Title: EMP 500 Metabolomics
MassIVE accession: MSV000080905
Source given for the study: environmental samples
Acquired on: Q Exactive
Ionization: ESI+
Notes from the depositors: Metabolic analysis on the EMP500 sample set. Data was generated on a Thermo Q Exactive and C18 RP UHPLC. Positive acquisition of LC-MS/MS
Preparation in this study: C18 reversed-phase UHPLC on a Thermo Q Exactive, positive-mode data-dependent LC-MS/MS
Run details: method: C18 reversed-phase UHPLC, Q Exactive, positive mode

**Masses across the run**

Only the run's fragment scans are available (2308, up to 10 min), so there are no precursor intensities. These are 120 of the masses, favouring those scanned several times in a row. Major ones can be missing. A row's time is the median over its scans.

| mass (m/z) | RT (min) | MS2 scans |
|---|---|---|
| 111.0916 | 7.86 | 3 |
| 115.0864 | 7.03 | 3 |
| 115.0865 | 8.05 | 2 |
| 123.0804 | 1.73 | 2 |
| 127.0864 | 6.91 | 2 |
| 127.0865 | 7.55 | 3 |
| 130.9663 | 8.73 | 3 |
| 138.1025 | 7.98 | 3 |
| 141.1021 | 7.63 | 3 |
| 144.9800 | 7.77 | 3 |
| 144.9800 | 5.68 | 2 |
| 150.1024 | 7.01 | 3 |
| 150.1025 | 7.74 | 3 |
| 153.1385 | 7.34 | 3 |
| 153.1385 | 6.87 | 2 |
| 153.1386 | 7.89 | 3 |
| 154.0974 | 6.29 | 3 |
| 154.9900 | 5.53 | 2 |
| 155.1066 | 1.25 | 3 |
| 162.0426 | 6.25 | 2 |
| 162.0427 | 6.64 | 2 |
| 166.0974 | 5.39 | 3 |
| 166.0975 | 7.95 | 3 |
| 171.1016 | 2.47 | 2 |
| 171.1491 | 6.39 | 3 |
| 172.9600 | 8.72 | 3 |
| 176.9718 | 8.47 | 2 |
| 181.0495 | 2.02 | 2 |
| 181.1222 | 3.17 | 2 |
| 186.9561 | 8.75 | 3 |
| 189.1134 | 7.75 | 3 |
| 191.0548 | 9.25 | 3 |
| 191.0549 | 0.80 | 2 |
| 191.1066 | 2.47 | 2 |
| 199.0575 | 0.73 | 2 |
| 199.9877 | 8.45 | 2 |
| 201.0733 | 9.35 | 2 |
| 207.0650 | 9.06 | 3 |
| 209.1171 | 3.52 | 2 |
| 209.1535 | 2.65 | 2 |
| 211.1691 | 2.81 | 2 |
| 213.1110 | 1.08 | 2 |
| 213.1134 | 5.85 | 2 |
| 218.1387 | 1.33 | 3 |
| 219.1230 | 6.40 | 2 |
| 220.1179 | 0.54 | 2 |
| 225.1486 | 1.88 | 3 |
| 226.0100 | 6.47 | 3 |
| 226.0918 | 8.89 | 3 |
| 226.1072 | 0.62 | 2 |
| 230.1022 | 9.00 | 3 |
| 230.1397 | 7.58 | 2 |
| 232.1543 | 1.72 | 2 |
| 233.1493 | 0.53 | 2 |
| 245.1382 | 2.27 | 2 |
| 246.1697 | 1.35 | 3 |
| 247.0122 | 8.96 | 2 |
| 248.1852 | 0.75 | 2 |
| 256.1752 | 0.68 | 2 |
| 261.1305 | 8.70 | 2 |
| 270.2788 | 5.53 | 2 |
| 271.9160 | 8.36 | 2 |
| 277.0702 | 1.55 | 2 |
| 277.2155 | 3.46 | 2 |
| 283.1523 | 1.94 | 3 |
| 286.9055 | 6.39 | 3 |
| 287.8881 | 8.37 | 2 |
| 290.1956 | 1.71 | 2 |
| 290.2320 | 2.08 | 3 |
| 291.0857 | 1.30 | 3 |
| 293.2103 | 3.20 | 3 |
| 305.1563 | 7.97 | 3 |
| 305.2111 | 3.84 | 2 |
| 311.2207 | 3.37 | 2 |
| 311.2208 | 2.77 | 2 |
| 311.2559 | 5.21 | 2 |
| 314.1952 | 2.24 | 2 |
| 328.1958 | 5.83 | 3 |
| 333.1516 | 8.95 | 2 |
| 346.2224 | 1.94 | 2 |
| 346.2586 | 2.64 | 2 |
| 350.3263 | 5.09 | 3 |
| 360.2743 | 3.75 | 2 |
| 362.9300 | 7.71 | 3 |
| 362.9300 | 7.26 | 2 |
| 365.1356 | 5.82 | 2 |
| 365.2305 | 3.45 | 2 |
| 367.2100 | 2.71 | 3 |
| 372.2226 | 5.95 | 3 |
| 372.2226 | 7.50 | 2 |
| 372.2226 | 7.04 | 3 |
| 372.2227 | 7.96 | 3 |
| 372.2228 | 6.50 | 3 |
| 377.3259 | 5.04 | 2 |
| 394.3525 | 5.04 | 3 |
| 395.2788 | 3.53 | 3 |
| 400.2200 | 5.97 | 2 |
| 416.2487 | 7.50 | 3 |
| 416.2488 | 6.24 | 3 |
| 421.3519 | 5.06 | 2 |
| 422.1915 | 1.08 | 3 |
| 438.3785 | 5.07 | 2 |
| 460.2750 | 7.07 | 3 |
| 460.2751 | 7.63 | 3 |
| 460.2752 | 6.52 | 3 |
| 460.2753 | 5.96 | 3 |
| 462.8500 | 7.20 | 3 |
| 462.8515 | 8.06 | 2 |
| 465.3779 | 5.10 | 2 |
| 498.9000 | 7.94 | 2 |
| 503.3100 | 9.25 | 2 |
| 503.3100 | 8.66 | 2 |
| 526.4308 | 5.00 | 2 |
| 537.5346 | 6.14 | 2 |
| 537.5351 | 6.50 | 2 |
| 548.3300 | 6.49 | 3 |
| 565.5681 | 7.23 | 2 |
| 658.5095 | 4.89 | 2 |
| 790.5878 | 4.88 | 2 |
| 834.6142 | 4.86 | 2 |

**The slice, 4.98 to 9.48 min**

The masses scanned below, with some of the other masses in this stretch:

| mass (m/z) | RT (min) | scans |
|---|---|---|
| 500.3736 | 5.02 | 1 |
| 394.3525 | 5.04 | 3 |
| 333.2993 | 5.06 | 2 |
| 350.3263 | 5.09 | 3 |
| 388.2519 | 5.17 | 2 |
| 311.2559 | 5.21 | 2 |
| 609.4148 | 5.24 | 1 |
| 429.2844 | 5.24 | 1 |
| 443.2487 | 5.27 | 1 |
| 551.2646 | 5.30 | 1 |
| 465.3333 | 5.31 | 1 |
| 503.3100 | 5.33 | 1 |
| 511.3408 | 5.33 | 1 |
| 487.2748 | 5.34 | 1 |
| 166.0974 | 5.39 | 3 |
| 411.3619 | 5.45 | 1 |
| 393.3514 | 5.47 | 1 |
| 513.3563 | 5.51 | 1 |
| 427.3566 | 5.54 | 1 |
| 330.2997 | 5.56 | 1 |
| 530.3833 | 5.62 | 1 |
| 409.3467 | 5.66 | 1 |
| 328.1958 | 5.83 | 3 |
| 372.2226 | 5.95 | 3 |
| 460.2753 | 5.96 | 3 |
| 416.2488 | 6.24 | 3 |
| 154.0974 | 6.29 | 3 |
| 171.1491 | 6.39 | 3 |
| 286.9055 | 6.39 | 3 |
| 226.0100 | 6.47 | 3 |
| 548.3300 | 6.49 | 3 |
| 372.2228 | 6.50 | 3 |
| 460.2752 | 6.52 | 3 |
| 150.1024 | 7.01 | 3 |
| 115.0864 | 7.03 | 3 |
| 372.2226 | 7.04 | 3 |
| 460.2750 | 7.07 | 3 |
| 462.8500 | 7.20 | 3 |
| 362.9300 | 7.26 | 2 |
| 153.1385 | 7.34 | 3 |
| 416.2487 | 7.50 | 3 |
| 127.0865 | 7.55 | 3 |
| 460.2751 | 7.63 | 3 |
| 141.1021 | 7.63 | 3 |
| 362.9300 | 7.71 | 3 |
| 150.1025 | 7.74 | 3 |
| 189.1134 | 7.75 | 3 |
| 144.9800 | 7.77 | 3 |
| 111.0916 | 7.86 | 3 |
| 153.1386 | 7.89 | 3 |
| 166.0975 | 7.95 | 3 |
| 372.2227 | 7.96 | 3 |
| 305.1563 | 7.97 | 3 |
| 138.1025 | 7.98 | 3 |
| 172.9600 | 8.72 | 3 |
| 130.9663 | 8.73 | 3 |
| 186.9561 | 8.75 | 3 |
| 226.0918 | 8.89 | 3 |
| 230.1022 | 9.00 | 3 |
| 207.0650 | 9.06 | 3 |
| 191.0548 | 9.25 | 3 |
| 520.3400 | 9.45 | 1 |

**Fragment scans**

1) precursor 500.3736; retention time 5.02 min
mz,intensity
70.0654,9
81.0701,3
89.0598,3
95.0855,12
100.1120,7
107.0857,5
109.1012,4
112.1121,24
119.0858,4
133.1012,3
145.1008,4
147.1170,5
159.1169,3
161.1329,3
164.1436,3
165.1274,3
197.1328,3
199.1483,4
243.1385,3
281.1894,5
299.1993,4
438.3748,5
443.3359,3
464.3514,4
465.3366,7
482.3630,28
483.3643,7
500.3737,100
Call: Composition C31H50NO4+; not identified further. Confidence 0.93.
Annotated peaks:
- 70.0654: C4H8N+
- 81.0701: C6H9+
- 95.0855: C7H11+
- 100.1120: C6H14N+
- 107.0857: C8H11+
- 109.1012: C8H13+
- 112.1121: C7H14N+
- 119.0858: C9H11+
- 133.1012: C10H13+
- 145.1008: C11H13+
- 147.1170: C11H15+
- 159.1169: C12H15+
- 161.1329: C12H17+
- 164.1436: C11H18N+
- 165.1274: C11H17O+
- 197.1328: C15H17+
- 199.1483: C15H19+
- 243.1385: C16H19O2+
- 281.1894: C20H25O+
- 299.1993: C20H27O2+
- 438.3748: C30H48NO+ (loss of CH2O3)
- 464.3514: C31H46NO2+ (loss of 2 H2O)
- 465.3366: C31H45O3+ (loss of H2O + NH3)
- 482.3630: C31H48NO3+ (loss of H2O)
- 500.3737: C31H50NO4+ precursor

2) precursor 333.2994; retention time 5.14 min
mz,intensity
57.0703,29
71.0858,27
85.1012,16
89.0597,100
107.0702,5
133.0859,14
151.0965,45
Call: [M+H]+ of C19H40O4; a weak lead is 2-[2-(2-tridecoxyethoxy)ethoxy]ethanol, CCCCCCCCCCCCCOCCOCCOCCO or something close to it. Confidence 0.65. Likely class: Organooxygen compounds.
Annotated peaks:
- 57.0703: C4H9+
- 71.0858: C5H11+
- 85.1012: C6H13+
- 107.0702: C4H11O3+
- 151.0965: C6H15O4+ (loss of C13H26)

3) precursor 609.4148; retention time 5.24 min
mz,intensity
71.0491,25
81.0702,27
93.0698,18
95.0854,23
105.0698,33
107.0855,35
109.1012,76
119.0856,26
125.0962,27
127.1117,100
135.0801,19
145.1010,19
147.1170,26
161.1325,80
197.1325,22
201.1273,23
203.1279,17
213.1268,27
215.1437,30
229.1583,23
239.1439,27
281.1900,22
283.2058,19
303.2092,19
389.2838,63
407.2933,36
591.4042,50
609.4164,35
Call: Composition C38H57O6+; not identified further. Confidence 0.91.
Annotated peaks:
- 71.0491: C4H7O+
- 81.0702: C6H9+
- 93.0698: C7H9+
- 95.0854: C7H11+
- 105.0698: C8H9+
- 107.0855: C8H11+
- 109.1012: C8H13+
- 119.0856: C9H11+
- 125.0962: C8H13O+
- 127.1117: C8H15O+
- 135.0801: C9H11O+
- 145.1010: C11H13+
- 147.1170: C11H15+
- 161.1325: C12H17+
- 197.1325: C15H17+
- 201.1273: C14H17O+
- 203.1279: C10H19O4+
- 213.1268: C15H17O+
- 215.1437: C15H19O+
- 229.1583: C16H21O+
- 239.1439: C17H19O+
- 281.1900: C20H25O+
- 283.2058: C20H27O+
- 303.2092: C23H27+
- 389.2838: C28H37O+
- 407.2933: C28H39O2+
- 591.4042: C38H55O5+ (loss of H2O)
- 609.4164: C38H57O6+ precursor

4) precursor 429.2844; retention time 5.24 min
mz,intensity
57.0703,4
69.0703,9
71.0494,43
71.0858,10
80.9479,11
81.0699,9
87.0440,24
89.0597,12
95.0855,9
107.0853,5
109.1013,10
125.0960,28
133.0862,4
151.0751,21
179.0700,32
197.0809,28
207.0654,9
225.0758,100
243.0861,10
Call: Likely formula C23H40O7 ([M+H]+, ion C23H41O7+). Confidence 0.85.
Annotated peaks:
- 57.0703: C4H9+
- 69.0703: C5H9+
- 71.0494: C4H7O+
- 71.0858: C5H11+
- 81.0699: C6H9+
- 87.0440: C4H7O2+
- 89.0597: C4H9O2+
- 95.0855: C7H11+
- 107.0853: C8H11+
- 109.1013: C8H13+
- 125.0960: C8H13O+
- 133.0862: C6H13O3+
- 151.0751: C9H11O2+
- 179.0700: C10H11O3+
- 197.0809: C10H13O4+
- 207.0654: C11H11O4+
- 225.0758: C11H13O5+
- 243.0861: C11H15O6+ (loss of C12H26O)

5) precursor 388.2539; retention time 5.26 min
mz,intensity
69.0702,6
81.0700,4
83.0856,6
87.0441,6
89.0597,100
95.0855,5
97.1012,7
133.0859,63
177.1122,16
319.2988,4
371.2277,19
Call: [M+NH4]+ of C16H34O9, probably Octaethylene glycol, OCCOCCOCCOCCOCCOCCOCCOCCO. Confidence 0.88. Likely class: Organooxygen compounds.
Annotated peaks:
- 69.0702: C5H9+
- 81.0700: C6H9+
- 83.0856: C6H11+
- 87.0441: C4H7O2+
- 89.0597: C4H9O2+ from *CCOCCO
- 95.0855: C7H11+
- 97.1012: C7H13+
- 133.0859: C6H13O3+ from *CCOCCOCCO
- 177.1122: C8H17O4+ from *CCOCCOCCOCCO
- 371.2277: C16H35O9+ (loss of NH3)
Candidates for C16H34O9 [M+NH4]+, with the chance of each:
- Octaethylene glycol, OCCOCCOCCOCCOCCOCCOCCOCCO, p=0.88
- something else, p=0.12

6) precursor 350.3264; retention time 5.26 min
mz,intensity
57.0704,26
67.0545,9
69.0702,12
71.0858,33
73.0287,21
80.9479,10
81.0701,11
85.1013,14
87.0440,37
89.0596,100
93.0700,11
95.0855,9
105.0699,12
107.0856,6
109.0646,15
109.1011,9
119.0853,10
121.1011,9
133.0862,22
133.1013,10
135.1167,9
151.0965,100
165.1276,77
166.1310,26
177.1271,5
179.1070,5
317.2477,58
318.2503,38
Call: Comes out with scan 2, and together they fit one molecule, C19H40O4, as [M+H]+ there and [M+NH4]+ here. [M+NH4]+ of C19H40O4; a weak lead is 2-[2-(2-tridecoxyethoxy)ethoxy]ethanol, CCCCCCCCCCCCCOCCOCCOCCO or something close to it. Confidence 0.50.
Annotated peaks:
- 57.0704: C4H9+
- 67.0545: C5H7+
- 69.0702: C5H9+
- 71.0858: C5H11+
- 73.0287: C3H5O2+
- 81.0701: C6H9+
- 85.1013: C6H13+
- 87.0440: C4H7O2+
- 93.0700: C7H9+
- 95.0855: C7H11+
- 105.0699: C8H9+
- 107.0856: C8H11+
- 109.0646: C7H9O+
- 109.1011: C8H13+
- 119.0853: C9H11+
- 121.1011: C9H13+
- 133.1013: C10H13+
- 135.1167: C10H15+
- 151.0965: C6H15O4+ (loss of C13H29N)
- 165.1276: C11H17O+
Candidates for C19H40O4 [M+NH4]+, with the chance of each:
- 2-[2-(2-tridecoxyethoxy)ethoxy]ethanol, CCCCCCCCCCCCCOCCOCCOCCO, p=0.15
- something else, p=0.85

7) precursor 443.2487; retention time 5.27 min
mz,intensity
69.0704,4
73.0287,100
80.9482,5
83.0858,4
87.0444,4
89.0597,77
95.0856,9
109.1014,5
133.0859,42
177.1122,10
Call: Likely formula C19H38O11 ([M+H]+, ion C19H39O11+). Confidence 0.74.
Annotated peaks:
- 69.0704: C5H9+
- 73.0287: C3H5O2+
- 83.0858: C6H11+
- 87.0444: C4H7O2+
- 89.0597: C4H9O2+
- 95.0856: C7H11+
- 109.1014: C8H13+
- 133.0859: C6H13O3+
- 177.1122: C8H17O4+
Candidates for C19H38O11 [M+H]+, with the chance of each:
- O=COCCOCCOCCOCCOCCOCCOCCOCCOCCO (in silico), p=0.17
- O=C(O)CCOCCOCCOCCOCCOCCOCCOCCOCCO, p=0.05
- something else, p=0.78

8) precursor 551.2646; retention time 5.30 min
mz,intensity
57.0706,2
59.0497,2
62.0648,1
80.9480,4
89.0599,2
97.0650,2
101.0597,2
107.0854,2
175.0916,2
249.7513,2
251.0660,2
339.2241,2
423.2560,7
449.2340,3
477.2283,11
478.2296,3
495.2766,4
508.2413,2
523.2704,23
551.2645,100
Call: Mass differences fit CO to 523.2704. By mass alone: 107.0854 C8H11+, 97.0650 C6H9O+, 89.0599 C4H9O2+, 59.0497 C3H7O+, 57.0706 C4H9+. No formula scored well. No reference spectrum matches.

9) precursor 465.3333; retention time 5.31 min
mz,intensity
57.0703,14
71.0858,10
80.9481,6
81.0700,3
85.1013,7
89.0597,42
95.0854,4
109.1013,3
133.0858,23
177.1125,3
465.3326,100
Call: Tentative composition C29H46NaO3+. This ion alone may not settle the call. Confidence 0.79.
Annotated peaks:
- 57.0703: C4H9+
- 71.0858: C5H11+
- 81.0700: C6H9+
- 85.1013: C6H13+
- 95.0854: C7H11+
- 109.1013: C8H13+
- 465.3326: C29H46NaO3+ precursor

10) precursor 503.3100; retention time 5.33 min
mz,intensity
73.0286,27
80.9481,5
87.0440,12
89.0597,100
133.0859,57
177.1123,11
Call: By mass alone: 89.0597 C4H9O2+, 87.0440 C4H7O2+, 73.0286 C3H5O2+. Often a marker: 89.0597 (polyethylene glycol unit); isomers are possible. Ranked ion formulas (unconfirmed): C28H43N2O6+, score 0.14. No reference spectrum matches.

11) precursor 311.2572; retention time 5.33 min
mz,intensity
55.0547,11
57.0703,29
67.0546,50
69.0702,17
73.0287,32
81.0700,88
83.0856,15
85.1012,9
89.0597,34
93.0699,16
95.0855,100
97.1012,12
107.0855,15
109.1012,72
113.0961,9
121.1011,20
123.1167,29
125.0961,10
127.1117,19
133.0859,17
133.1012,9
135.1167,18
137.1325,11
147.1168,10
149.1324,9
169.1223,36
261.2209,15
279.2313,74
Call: Probably FA 18:2;O methyl ester, C19H34O3, as [M+H]+. Confidence 0.77.
Annotated peaks:
- 55.0547: C4H7+
- 57.0703: C4H9+
- 67.0546: C5H7+
- 69.0702: C5H9+
- 73.0287: C3H5O2+
- 81.0700: C6H9+
- 83.0856: C6H11+
- 85.1012: C6H13+
- 93.0699: C7H9+
- 95.0855: C7H11+
- 97.1012: C7H13+
- 107.0855: C8H11+
- 109.1012: C8H13+
- 113.0961: C7H13O+ (loss of C12H22O2)
- 121.1011: C9H13+ (loss of C10H22O3)
- 123.1167: C9H15+ (loss of C10H20O3)
- 125.0961: C8H13O+ (loss of C11H22O2)
- 127.1117: C8H15O+ (loss of C11H20O2)
- 133.1012: C10H13+
- 135.1167: C10H15+ (loss of C9H20O3)
- 137.1325: C10H17+ (loss of C9H18O3)
- 147.1168: C11H15+
- 149.1324: C11H17+ (loss of C8H18O3)
- 169.1223: C10H17O2+ (loss of C9H18O)
- 261.2209: C18H29O+
- 279.2313: C18H31O2+ (loss of CH4O)

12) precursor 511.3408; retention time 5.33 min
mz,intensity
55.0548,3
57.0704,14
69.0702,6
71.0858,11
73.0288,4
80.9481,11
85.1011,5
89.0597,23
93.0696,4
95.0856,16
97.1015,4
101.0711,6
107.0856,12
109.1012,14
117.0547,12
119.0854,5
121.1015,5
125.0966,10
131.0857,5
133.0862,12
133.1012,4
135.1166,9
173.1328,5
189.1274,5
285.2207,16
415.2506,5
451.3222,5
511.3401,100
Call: Likely formula C32H46O5 ([M+H]+, ion C32H47O5+). This scan alone may not settle the call. Confidence 0.78.
Annotated peaks:
- 55.0548: C4H7+
- 57.0704: C4H9+
- 69.0702: C5H9+
- 71.0858: C5H11+
- 73.0288: C3H5O2+
- 85.1011: C6H13+
- 93.0696: C7H9+
- 95.0856: C7H11+
- 97.1015: C7H13+
- 107.0856: C8H11+
- 109.1012: C8H13+
- 117.0547: C5H9O3+
- 119.0854: C9H11+
- 121.1015: C9H13+
- 125.0966: C8H13O+
- 131.0857: C10H11+
- 133.1012: C10H13+
- 135.1166: C10H15+
- 173.1328: C13H17+
- 189.1274: C13H17O+
- 285.2207: C20H29O+
- 451.3222: C30H43O3+ (loss of C2H4O2)
- 511.3401: C32H47O5+ precursor

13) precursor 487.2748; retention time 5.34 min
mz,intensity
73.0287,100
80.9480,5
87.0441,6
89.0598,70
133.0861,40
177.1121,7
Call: Tentative composition C21H43O12+. Confidence 0.54.
Annotated peaks:
- 73.0287: C3H5O2+
- 87.0441: C4H7O2+
- 89.0598: C4H9O2+
- 133.0861: C6H13O3+
- 177.1121: C8H17O4+
Candidates for C21H42O12 [M+H]+, with the chance of each:
- O=COCCOCCOCCOCCOCCOCCOCCOCCOCCOCCO (in silico), p=0.14
- something else, p=0.86

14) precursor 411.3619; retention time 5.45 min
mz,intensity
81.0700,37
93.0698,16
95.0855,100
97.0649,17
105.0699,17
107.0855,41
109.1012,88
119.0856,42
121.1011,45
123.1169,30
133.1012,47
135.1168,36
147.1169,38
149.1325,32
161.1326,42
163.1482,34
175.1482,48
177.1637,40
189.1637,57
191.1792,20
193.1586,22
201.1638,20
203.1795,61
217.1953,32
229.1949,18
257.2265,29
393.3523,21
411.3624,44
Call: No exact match. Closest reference: Beta-Boswellic acid, CC1CCC2(C)CCC3(C)C(=CCC4C5(C)CCC(O)C(C)(C(=O)O)C5CCC43C)C2C1C ([M+H-H2O]+ 439.3571), shifted by -27.9949 (-CO). (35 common, 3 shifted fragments) That gives C29H47O+. The scaffold is a hypothesis.
Annotated peaks:
- 81.0700: C6H9+
- 93.0698: C7H9+
- 95.0855: C7H11+
- 105.0699: C8H9+
- 107.0855: C8H11+
- 109.1012: C8H13+
- 119.0856: C9H11+
- 121.1011: C9H13+
- 123.1169: C9H15+
- 133.1012: C10H13+
- 135.1168: C10H15+
- 147.1169: C11H15+
- 149.1325: C11H17+
- 161.1326: C12H17+
- 163.1482: C12H19+
- 175.1482: C13H19+
- 177.1637: C13H21+
- 189.1637: C14H21+
- 191.1792: C14H23+
- 193.1586: C13H21O+
- 201.1638: C15H21+
- 203.1795: C15H23+
- 217.1953: C16H25+ (loss of C13H22O)
- 411.3624: C29H47O+ precursor

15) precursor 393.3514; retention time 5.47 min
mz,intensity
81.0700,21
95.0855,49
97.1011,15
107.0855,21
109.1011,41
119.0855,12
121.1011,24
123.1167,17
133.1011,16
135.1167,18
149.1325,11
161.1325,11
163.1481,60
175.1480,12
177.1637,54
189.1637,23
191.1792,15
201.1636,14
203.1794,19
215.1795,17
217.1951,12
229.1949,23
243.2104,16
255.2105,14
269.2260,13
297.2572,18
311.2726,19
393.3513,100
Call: Composition C29H45+; not identified further. Confidence 1.00.
Annotated peaks:
- 81.0700: C6H9+
- 95.0855: C7H11+
- 97.1011: C7H13+
- 107.0855: C8H11+
- 109.1011: C8H13+
- 119.0855: C9H11+
- 121.1011: C9H13+
- 123.1167: C9H15+
- 133.1011: C10H13+
- 135.1167: C10H15+
- 149.1325: C11H17+
- 161.1325: C12H17+
- 163.1481: C12H19+
- 175.1480: C13H19+
- 177.1637: C13H21+
- 189.1637: C14H21+
- 191.1792: C14H23+
- 201.1636: C15H21+ (loss of C14H24)
- 203.1794: C15H23+ (loss of C14H22)
- 215.1795: C16H23+ (loss of C13H22)
- 217.1951: C16H25+ (loss of C13H20)
- 229.1949: C17H25+ (loss of C12H20)
- 243.2104: C18H27+ (loss of C11H18)
- 255.2105: C19H27+ (loss of C10H18)
- 269.2260: C20H29+ (loss of C9H16)
- 297.2572: C22H33+ (loss of C7H12)
- 311.2726: C23H35+ (loss of C6H10)
- 393.3513: C29H45+ precursor

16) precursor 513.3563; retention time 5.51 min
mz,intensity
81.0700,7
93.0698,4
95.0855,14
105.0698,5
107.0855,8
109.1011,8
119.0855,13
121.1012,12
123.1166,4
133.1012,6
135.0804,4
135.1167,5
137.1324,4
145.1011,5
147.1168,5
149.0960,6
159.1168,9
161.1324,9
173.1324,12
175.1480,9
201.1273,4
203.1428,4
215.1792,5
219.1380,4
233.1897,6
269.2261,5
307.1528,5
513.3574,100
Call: Likely formula C32H48O5 ([M+H]+, ion C32H49O5+). Confidence 0.99. Likely class: Prenol lipids.
Annotated peaks:
- 81.0700: C6H9+
- 93.0698: C7H9+
- 95.0855: C7H11+
- 105.0698: C8H9+
- 107.0855: C8H11+
- 109.1011: C8H13+
- 119.0855: C9H11+
- 121.1012: C9H13+
- 123.1166: C9H15+
- 133.1012: C10H13+
- 135.0804: C9H11O+
- 135.1167: C10H15+
- 137.1324: C10H17+
- 145.1011: C11H13+
- 147.1168: C11H15+
- 149.0960: C10H13O+
- 159.1168: C12H15+
- 161.1324: C12H17+
- 173.1324: C13H17+
- 175.1480: C13H19+
- 201.1273: C14H17O+
- 203.1428: C14H19O+
- 215.1792: C16H23+
- 219.1380: C14H19O2+
- 233.1897: C16H25O+
- 269.2261: C20H29+
- 307.1528: C17H23O5+
- 513.3574: C32H49O5+ precursor
Candidates for C32H48O5 [M+H]+, with the chance of each:
- AKBA, CC(=O)OC1CCC2(C)C(CCC3(C)C2C(=O)C=C2C4C(C)C(C)CCC4(C)CCC23C)C1(C)C(=O)O, p=0.10
- CC(=O)OC1CCC2(C)C(CCC3(C)C2C(=O)C=C2C4CC(C)(C)CCC4(C)CCC23C)C1(C)C(=O)O, p=0.04
- something else, p=0.86

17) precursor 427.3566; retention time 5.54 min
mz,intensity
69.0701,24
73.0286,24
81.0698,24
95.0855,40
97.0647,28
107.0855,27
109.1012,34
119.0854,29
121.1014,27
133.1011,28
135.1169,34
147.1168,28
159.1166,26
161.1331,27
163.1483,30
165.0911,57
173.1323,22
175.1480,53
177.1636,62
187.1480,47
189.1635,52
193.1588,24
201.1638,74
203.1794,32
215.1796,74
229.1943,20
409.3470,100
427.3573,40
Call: Composition C29H47O2+; not identified further. Confidence 1.00.
Annotated peaks:
- 69.0701: C5H9+
- 73.0286: C3H5O2+
- 81.0698: C6H9+
- 95.0855: C7H11+
- 97.0647: C6H9O+
- 107.0855: C8H11+
- 109.1012: C8H13+
- 119.0854: C9H11+
- 121.1014: C9H13+
- 133.1011: C10H13+
- 135.1169: C10H15+
- 147.1168: C11H15+
- 159.1166: C12H15+
- 161.1331: C12H17+
- 163.1483: C12H19+
- 165.0911: C10H13O2+
- 173.1323: C13H17+
- 175.1480: C13H19+
- 177.1636: C13H21+
- 187.1480: C14H19+
- 189.1635: C14H21+
- 193.1588: C13H21O+
- 201.1638: C15H21+
- 203.1794: C15H23+
- 215.1796: C16H23+
- 229.1943: C17H25+ (loss of C12H22O2)
- 409.3470: C29H45O+ (loss of H2O)
- 427.3573: C29H47O2+ precursor

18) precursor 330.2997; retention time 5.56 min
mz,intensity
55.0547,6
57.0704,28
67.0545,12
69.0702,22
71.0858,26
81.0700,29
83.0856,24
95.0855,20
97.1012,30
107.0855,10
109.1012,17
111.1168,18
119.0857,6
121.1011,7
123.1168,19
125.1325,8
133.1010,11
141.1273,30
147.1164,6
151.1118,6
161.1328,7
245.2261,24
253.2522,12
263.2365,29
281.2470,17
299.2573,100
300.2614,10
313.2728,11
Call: Composition C19H40NO3+; not identified further. Confidence 1.00. Likely class: Fatty Acyls.
Annotated peaks:
- 55.0547: C4H7+
- 57.0704: C4H9+
- 67.0545: C5H7+
- 69.0702: C5H9+
- 71.0858: C5H11+
- 81.0700: C6H9+
- 83.0856: C6H11+
- 95.0855: C7H11+
- 97.1012: C7H13+
- 107.0855: C8H11+
- 109.1012: C8H13+
- 111.1168: C8H15+
- 119.0857: C9H11+
- 121.1011: C9H13+
- 123.1168: C9H15+
- 125.1325: C9H17+
- 133.1010: C10H13+
- 141.1273: C9H17O+ (loss of C10H23NO2)
- 147.1164: C11H15+
- 151.1118: C10H15O+
- 161.1328: C12H17+
- 245.2261: C18H29+
- 253.2522: C17H33O+ (loss of C2H7NO2)
- 263.2365: C18H31O+
- 281.2470: C18H33O2+
- 299.2573: C18H35O3+ (loss of CH5N)
- 313.2728: C19H37O3+ (loss of NH3)

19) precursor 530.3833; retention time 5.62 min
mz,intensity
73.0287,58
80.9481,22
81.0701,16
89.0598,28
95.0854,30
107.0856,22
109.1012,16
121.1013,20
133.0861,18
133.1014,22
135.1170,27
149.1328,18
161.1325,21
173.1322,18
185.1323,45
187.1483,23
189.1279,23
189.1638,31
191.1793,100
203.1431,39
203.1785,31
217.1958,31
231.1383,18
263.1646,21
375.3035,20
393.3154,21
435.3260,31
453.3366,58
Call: Likely formula C32H48O5 ([M+NH4]+, ion C32H52NO5+). Confidence 0.96. Likely class: Prenol lipids.
Annotated peaks:
- 73.0287: C3H5O2+
- 81.0701: C6H9+
- 95.0854: C7H11+
- 107.0856: C8H11+
- 109.1012: C8H13+
- 121.1013: C9H13+
- 133.1014: C10H13+
- 135.1170: C10H15+
- 149.1328: C11H17+
- 161.1325: C12H17+
- 173.1322: C13H17+
- 185.1323: C14H17+
- 187.1483: C14H19+
- 189.1279: C13H17O+
- 189.1638: C14H21+
- 191.1793: C14H23+
- 203.1431: C14H19O+
- 203.1785: C15H23+
- 217.1958: C16H25+
- 231.1383: C15H19O2+
- 263.1646: C16H23O3+
- 393.3154: C28H41O+ (loss of C4H11NO4)
- 435.3260: C30H43O2+
- 453.3366: C30H45O3+ (loss of C2H7NO2)

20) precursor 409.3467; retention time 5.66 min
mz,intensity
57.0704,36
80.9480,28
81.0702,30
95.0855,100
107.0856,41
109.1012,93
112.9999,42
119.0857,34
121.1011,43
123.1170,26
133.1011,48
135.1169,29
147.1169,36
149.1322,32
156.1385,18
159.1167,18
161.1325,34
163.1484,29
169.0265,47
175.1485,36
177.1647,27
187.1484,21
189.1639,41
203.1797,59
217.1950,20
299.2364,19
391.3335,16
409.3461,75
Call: Composition C29H45O+; not identified further. Confidence 0.91.
Annotated peaks:
- 57.0704: C4H9+
- 81.0702: C6H9+
- 95.0855: C7H11+
- 107.0856: C8H11+
- 109.1012: C8H13+
- 119.0857: C9H11+
- 121.1011: C9H13+
- 123.1170: C9H15+
- 133.1011: C10H13+
- 135.1169: C10H15+
- 147.1169: C11H15+
- 149.1322: C11H17+
- 159.1167: C12H15+
- 161.1325: C12H17+
- 163.1484: C12H19+
- 175.1485: C13H19+
- 177.1647: C13H21+
- 187.1484: C14H19+
- 189.1639: C14H21+
- 203.1797: C15H23+
- 217.1950: C16H25+ (loss of C13H20O)
- 299.2364: C21H31O+ (loss of C8H14)
- 409.3461: C29H45O+ precursor

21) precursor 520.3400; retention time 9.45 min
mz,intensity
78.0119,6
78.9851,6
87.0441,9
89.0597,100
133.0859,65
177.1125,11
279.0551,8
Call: By mass alone: 89.0597 C4H9O2+, 87.0441 C4H7O2+. Often a marker: 89.0597 (polyethylene glycol unit); isomers are possible. No formula scored well. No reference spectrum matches.

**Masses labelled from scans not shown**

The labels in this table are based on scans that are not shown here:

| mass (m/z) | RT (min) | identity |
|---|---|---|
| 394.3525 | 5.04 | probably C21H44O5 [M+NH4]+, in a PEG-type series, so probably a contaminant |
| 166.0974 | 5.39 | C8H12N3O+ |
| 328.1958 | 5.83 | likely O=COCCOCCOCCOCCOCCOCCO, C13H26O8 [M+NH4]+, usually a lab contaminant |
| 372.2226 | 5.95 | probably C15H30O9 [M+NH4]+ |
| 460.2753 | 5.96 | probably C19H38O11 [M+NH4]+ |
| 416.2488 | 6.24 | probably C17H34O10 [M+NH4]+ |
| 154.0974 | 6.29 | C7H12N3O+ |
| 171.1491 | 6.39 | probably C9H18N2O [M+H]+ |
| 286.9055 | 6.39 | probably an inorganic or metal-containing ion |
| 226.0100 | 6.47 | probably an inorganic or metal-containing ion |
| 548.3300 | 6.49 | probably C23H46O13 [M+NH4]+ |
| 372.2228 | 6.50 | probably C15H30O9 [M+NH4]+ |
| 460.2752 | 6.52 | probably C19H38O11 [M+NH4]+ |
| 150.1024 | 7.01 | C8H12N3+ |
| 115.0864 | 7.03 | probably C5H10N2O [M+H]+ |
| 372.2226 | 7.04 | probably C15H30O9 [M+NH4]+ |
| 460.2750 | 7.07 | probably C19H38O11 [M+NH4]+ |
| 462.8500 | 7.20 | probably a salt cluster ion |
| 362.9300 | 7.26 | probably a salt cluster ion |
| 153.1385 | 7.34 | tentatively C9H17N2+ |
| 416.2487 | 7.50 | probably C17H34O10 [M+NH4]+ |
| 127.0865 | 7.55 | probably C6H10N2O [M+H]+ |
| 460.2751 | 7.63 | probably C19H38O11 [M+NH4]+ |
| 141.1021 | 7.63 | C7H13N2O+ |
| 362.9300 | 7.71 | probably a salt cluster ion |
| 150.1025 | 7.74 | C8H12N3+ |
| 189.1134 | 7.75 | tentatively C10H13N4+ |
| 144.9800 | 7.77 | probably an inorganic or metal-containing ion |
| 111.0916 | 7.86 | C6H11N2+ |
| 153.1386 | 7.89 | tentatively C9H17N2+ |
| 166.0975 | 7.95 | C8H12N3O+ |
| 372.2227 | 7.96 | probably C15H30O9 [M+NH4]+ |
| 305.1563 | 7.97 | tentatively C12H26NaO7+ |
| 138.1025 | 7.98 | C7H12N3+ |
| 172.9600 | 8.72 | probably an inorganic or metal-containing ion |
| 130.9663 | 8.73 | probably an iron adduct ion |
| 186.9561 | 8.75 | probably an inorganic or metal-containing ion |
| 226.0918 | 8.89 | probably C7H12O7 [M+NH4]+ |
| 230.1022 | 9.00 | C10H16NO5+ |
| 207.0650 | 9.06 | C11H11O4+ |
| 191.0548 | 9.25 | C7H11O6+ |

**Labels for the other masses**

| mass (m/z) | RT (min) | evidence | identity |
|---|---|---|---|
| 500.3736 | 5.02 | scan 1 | C31H50NO4+ |
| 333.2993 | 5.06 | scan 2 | tentatively 2-[2-(2-tridecoxyethoxy)ethoxy]ethanol or an isomer, C19H40O4 [M+H]+, usually a lab contaminant |
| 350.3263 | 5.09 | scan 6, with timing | probably [M+NH4]+ of the molecule that gives 333.2993 (tentatively 2-[2-(2-tridecoxyethoxy)ethoxy]ethanol or an isomer), usually a lab contaminant |
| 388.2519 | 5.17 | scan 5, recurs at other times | likely Octaethylene glycol, C16H34O9 [M+NH4]+, usually a lab contaminant (perhaps background, or a peak's tail) |
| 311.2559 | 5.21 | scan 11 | likely FA 18:2;O methyl ester, C19H34O3 [M+H]+ |
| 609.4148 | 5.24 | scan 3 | C38H57O6+ |
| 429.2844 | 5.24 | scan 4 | probably C23H40O7 [M+H]+ |
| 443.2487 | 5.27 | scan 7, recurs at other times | probably C19H38O11 [M+H]+ (perhaps background, or a peak's tail) |
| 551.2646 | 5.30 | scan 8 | not assigned |
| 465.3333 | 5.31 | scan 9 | tentatively C29H46NaO3+ |
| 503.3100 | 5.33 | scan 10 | not assigned |
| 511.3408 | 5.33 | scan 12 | probably C32H46O5 [M+H]+ |
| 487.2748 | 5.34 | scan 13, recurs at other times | tentatively C21H43O12+ (perhaps background, or a peak's tail) |
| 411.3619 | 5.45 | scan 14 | C29H47O+ |
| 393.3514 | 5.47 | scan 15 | C29H45+ |
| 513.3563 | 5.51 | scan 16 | probably C32H48O5 [M+H]+ |
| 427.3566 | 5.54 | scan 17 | C29H47O2+ |
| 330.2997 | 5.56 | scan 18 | C19H40NO3+ |
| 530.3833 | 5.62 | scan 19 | probably C32H48O5 [M+NH4]+ |
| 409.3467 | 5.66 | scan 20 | C29H45O+ |
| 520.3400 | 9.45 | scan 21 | not assigned |

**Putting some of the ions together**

- At 5.06 min, 2 masses probably come from one molecule, tentatively 2-[2-(2-tridecoxyethoxy)ethoxy]ethanol or an isomer (C19H40O4), usually a lab contaminant: 333.2993 [M+H]+ and 350.3263 [M+NH4]+.